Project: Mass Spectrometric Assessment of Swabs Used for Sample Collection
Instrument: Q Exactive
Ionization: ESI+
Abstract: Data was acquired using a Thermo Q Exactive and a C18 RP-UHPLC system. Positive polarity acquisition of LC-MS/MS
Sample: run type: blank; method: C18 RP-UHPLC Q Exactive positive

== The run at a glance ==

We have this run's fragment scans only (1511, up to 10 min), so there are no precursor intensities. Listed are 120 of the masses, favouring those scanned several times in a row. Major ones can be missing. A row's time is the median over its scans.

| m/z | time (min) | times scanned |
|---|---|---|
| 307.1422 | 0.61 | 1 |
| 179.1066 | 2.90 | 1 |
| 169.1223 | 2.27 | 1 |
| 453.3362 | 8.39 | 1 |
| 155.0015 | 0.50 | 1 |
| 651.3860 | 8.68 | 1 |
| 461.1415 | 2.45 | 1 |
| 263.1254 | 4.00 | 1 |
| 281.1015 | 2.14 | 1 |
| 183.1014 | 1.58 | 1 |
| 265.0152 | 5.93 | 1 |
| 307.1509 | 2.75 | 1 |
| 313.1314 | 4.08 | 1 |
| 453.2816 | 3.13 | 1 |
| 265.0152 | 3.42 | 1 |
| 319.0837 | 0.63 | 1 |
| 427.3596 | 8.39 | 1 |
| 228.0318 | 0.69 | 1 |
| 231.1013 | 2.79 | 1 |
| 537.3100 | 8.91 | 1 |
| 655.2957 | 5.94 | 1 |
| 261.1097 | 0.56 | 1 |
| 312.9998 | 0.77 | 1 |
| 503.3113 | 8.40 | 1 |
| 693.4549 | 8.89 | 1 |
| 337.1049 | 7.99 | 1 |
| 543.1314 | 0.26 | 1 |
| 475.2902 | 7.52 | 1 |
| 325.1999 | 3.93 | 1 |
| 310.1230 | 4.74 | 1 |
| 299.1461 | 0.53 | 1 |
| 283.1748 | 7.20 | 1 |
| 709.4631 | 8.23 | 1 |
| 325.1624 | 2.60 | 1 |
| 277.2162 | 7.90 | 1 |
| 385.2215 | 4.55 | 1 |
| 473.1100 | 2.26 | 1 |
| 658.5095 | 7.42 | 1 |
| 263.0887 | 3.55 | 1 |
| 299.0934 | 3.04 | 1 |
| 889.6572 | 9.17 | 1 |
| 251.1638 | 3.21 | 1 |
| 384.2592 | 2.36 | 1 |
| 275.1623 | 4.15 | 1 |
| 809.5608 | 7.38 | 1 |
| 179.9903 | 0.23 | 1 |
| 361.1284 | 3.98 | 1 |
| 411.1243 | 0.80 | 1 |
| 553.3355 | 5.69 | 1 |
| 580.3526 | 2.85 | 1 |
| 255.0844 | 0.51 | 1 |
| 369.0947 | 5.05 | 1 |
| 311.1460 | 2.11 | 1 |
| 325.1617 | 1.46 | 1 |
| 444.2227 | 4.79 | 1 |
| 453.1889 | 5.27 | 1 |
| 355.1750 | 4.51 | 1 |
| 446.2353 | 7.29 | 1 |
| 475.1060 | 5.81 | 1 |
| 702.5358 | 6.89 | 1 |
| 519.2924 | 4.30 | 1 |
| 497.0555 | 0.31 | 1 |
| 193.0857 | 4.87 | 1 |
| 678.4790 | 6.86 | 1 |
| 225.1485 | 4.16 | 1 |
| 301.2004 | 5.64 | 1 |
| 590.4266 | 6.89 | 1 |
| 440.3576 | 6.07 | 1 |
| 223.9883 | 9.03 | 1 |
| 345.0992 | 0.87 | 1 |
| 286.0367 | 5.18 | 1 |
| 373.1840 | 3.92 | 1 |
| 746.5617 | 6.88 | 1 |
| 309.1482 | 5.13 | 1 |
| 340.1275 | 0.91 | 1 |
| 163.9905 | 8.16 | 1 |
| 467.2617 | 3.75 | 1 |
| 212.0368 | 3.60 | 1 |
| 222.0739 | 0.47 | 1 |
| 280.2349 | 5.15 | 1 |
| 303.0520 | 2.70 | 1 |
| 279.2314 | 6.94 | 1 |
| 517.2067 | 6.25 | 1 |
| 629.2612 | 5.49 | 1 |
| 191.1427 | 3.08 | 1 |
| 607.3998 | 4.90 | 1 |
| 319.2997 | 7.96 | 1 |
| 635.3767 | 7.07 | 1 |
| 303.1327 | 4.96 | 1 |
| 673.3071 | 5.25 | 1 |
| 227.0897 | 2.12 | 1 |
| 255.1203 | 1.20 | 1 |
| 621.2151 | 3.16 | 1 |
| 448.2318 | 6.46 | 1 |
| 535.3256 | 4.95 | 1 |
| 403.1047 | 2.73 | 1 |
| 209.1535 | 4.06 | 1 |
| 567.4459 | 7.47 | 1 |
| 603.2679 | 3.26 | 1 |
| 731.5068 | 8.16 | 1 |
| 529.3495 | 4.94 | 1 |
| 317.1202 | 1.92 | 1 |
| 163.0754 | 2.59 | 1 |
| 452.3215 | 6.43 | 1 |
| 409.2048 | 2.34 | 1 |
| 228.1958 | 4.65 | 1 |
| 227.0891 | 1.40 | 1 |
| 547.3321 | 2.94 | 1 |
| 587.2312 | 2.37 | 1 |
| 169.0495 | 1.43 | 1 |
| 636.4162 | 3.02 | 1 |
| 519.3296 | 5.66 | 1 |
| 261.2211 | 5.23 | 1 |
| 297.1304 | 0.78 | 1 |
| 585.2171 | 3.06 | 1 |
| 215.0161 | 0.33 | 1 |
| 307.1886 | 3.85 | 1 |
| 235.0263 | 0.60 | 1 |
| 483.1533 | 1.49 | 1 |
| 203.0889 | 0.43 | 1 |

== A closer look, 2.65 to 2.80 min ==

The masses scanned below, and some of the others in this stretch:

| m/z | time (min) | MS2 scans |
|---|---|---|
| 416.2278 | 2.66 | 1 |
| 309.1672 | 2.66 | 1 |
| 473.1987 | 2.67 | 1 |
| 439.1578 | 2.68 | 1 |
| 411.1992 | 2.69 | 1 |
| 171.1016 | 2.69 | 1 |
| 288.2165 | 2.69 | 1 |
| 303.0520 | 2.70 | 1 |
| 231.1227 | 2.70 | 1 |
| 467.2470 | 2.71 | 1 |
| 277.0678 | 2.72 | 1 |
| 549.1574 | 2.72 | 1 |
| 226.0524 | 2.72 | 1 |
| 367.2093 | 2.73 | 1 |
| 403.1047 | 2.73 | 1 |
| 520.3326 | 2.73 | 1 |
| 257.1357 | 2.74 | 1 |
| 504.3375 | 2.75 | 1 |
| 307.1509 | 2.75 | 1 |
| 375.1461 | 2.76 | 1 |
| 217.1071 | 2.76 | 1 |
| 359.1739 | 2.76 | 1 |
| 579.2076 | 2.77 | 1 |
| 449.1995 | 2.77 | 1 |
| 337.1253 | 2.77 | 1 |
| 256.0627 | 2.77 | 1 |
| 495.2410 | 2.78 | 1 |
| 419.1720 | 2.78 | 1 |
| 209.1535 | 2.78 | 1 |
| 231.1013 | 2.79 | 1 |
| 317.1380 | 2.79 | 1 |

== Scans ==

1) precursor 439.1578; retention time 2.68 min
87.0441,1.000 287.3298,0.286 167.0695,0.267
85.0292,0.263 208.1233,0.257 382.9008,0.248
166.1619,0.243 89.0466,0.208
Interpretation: Low-mass fragments fit 87.0441 C4H7O2+, 85.0292 C4H5O2+.

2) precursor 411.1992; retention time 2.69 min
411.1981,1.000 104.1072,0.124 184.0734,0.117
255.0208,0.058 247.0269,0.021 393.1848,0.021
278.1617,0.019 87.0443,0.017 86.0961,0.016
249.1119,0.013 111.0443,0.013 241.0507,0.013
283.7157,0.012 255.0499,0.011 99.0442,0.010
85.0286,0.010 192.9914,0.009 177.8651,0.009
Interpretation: Low-mass fragments fit 111.0443 C6H7O2+, 104.1072 C5H14NO+, 99.0442 C5H7O2+, 87.0443 C4H7O2+, 86.0961 C5H12N+, 85.0286 C4H5O2+.

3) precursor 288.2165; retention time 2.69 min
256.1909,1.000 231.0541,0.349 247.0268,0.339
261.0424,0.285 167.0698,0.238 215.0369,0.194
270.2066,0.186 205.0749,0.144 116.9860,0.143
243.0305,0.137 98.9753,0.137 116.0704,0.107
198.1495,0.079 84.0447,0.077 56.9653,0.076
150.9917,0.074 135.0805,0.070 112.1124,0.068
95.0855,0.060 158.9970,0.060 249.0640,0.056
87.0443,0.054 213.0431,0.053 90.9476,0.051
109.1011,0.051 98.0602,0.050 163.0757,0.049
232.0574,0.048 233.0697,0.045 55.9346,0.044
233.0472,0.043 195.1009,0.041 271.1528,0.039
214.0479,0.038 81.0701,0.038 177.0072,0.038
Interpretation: Composition C15H30NO4+; not identified further. Much of the strong signal is not assigned to this ion.

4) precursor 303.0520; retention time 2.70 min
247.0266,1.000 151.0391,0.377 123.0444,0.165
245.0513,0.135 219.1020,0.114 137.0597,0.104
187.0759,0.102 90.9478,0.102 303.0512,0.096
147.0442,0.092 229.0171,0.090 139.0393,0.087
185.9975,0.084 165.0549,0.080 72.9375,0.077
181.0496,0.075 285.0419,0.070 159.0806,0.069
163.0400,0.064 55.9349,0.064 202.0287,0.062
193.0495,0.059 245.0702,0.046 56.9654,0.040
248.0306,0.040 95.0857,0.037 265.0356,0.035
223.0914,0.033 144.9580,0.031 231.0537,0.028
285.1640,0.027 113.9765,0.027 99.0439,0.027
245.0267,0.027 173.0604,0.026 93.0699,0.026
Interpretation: Ranked ion formulas (unconfirmed): C12H15O7S+ 0.08. Low-mass fragments fit 139.0393 C7H7O3+, 123.0444 C7H7O2+.

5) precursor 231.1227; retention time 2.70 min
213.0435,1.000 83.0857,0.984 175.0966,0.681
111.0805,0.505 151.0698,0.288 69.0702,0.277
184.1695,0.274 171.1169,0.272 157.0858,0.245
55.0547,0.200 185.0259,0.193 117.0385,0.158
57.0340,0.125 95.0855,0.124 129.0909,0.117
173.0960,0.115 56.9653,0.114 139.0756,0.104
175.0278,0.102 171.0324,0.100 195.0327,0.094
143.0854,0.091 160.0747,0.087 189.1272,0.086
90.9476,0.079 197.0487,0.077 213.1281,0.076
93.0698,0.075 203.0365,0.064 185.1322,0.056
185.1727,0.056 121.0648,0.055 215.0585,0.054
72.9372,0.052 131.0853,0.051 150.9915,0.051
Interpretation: Composition C11H19O5+; not identified further. Confidence 0.99.
Possible structures for C11H18O5 [M+H]+ (probability):
  0.22 8-(oxiran-2-ylmethoxy)-8-oxooctanoic acid, O=C(O)CCCCCCC(=O)OCC1CO1
  0.78 not listed
Annotated peaks:
  175.0966: C8H15O4+ loss of C3H4O
  157.0858: C8H13O3+ loss of C3H6O2
  139.0756: C8H11O2+ loss of C3H8O3
  131.0853: C10H11+
  129.0909: C7H13O2+
  121.0648: C8H9O+
  111.0805: C7H11O+
  95.0855: C7H11+
  93.0698: C7H9+
  83.0857: C6H11+
  69.0702: C5H9+
  57.0340: C3H5O+
  55.0547: C4H7+

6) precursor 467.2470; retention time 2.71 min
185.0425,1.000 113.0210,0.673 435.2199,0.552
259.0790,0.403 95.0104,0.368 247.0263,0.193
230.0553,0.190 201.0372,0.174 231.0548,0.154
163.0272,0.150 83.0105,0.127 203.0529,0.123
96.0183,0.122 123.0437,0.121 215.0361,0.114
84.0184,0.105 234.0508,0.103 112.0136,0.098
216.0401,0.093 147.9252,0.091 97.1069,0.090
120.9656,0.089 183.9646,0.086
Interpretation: Tentative composition C22H35N4O7+. A better scan would help confirm this. Confidence 0.70.
Annotated peaks:
  259.0790: C9H13N3O6+•
  234.0508: C10H8N3O4+
  230.0553: C11H8N3O3+
  216.0401: C10H6N3O3+
  203.0529: C6H9N3O5+•
  201.0372: C6H7N3O5+•
  185.0425: C6H7N3O4+•
  163.0272: C8H5NO3+•
  123.0437: C7H7O2+
  112.0136: C3H2N3O2+
  96.0183: C3H2N3O+

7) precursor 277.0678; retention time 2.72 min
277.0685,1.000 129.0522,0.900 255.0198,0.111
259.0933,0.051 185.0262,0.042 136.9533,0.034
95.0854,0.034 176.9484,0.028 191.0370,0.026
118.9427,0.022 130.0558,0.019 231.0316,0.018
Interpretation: Ion C12H14NaO6+, likely [M+Na]+ of C12H14O6; structure open. Confidence 0.92. Likely class: Benzene and substituted derivatives. A better scan would help confirm this.
Annotated peaks:
  277.0685: C12H14NaO6+ precursor
  129.0522: C4H10NaO3+

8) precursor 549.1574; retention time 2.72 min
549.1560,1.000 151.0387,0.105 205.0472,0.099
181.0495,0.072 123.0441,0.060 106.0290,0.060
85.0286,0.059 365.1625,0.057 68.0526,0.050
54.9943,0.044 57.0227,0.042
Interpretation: Tentative composition C24H30NaO13+. Confidence 0.82.
Annotated peaks:
  549.1560: C24H30NaO13+ precursor
  205.0472: C9H10NaO4+
  181.0495: C9H9O4+
  151.0387: C8H7O3+
  123.0441: C7H7O2+
  85.0286: C4H5O2+

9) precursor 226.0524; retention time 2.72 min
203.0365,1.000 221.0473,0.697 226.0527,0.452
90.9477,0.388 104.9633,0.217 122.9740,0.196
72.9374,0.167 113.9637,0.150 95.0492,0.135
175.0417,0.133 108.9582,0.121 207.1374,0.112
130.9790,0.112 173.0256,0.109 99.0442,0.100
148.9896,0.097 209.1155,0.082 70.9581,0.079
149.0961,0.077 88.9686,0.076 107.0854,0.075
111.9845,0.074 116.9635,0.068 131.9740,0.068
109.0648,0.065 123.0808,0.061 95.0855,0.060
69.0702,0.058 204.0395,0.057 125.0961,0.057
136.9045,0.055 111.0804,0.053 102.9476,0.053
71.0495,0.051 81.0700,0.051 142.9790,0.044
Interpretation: Likely iron adduct ion: FeC9H16NO2+. Confidence 0.85.

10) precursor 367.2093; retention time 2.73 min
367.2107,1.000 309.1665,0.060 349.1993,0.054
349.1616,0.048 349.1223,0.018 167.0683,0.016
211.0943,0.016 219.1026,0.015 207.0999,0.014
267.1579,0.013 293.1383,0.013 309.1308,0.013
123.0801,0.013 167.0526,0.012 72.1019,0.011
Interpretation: Tentative composition C18H32NaO6+. Confidence 0.79.
Annotated peaks:
  367.2107: C18H32NaO6+ precursor
  349.1993: C18H30NaO5+ loss of H2O
  309.1665: C15H26NaO5+ loss of C3H6O
  309.1308: C14H22NaO6+ loss of C4H10
  211.0943: C9H16NaO4+
  207.0999: C10H16NaO3+
  167.0683: C7H12NaO3+
  123.0801: C8H11O+

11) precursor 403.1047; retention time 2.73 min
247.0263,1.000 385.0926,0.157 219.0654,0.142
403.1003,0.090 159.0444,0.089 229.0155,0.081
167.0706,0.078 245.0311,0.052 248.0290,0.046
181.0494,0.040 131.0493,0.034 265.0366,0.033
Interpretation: Ranked ion formulas (unconfirmed): C11H24N4O8PS+ 0.15; C16H20N4NaO5S+ 0.09.

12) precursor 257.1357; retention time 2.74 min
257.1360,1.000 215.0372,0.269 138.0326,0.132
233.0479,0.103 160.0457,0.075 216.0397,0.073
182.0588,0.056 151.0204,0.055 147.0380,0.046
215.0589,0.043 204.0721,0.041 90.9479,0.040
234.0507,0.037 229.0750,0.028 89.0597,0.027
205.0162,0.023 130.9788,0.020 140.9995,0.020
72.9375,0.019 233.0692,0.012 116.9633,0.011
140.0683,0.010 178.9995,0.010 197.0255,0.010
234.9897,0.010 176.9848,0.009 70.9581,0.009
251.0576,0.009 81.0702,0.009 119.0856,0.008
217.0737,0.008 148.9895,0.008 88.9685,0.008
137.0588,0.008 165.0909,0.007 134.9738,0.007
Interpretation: Composition C11H22NaO5+; not identified further. This ion alone may not settle the call.

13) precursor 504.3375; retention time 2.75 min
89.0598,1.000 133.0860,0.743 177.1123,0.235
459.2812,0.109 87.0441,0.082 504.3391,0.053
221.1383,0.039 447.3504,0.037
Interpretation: Tentatively CCOCCOCCOCCOCCOCCOCCOCCOCCOCCOCCO (C22H46O11, [M+NH4]+). Confidence 0.64. Likely class: Organooxygen compounds.
Possible structures for C22H46O11 [M+NH4]+ (probability):
  0.64 CCOCCOCCOCCOCCOCCOCCOCCOCCOCCOCCO
  0.03 OCCOCCOCCOCCOCCCCOCCOCCOCCOCCOCCO
  0.33 not listed
Annotated peaks:
  504.3391: C22H50NO11+ precursor
  459.2812: C20H43O11+ loss of C2H7N
  177.1123: C8H17O4+
  133.0860: C6H13O3+
  89.0598: C4H9O2+
  87.0441: C4H7O2+

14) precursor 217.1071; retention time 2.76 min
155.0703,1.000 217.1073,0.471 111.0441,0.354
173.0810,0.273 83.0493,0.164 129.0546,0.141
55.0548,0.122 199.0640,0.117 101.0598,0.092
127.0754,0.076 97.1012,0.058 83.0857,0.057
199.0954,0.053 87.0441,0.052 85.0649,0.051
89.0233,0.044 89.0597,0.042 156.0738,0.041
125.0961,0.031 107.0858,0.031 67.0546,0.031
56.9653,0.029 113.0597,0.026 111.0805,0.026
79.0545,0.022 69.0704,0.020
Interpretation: Ion C10H17O5+, likely [M+H]+ of C10H16O5; structure open. Confidence 0.87.
Annotated peaks:
  217.1073: C10H17O5+ precursor
  173.0810: C8H13O4+ loss of C2H4O
  155.0703: C8H11O3+ loss of C2H6O2
  129.0546: C6H9O3+ loss of C4H8O2
  127.0754: C7H11O2+ loss of C3H6O3
  111.0441: C6H7O2+
  101.0598: C5H9O2+
  97.1012: C7H13+
  89.0597: C4H9O2+
  89.0233: C3H5O3+
  87.0441: C4H7O2+
  85.0649: C5H9O+
  83.0857: C6H11+
  83.0493: C5H7O+
  55.0548: C4H7+

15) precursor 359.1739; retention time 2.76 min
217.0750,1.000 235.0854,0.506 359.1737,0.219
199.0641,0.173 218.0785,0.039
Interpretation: Likely metal adduct ion. Confidence 0.77.

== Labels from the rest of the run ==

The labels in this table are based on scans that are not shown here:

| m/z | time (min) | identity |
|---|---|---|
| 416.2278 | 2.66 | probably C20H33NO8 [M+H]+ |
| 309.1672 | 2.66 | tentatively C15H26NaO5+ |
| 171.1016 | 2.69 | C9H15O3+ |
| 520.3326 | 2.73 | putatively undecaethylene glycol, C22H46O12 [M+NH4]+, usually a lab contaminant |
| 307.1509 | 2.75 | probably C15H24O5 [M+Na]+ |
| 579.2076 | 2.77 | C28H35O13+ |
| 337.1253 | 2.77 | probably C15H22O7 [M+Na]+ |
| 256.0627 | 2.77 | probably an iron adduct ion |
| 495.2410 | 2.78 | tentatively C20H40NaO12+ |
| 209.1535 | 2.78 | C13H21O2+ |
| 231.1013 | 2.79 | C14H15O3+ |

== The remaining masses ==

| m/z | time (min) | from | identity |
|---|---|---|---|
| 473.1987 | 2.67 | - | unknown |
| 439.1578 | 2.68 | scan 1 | unknown |
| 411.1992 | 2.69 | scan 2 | unknown |
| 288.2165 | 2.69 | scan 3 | probably C15H30NO4+ (the spectrum may be mixed) |
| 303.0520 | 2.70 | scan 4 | unknown |
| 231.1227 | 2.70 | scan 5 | C11H19O5+ |
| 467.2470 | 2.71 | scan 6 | tentatively C22H35N4O7+ |
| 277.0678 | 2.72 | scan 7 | probably C12H14O6 [M+Na]+ |
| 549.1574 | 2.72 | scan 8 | tentatively C24H30NaO13+ |
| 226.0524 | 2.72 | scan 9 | probably an iron adduct ion |
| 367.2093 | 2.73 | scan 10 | tentatively C18H32NaO6+ |
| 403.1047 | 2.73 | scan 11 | unknown |
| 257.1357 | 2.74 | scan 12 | probably C11H22NaO5+ |
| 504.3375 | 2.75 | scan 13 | tentatively CCOCCOCCOCCOCCOCCOCCOCCOCCOCCOCCO, C22H46O11 [M+NH4]+, usually a lab contaminant |
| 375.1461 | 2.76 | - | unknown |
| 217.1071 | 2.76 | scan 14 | probably C10H16O5 [M+H]+ |
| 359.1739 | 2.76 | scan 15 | probably a metal adduct ion |
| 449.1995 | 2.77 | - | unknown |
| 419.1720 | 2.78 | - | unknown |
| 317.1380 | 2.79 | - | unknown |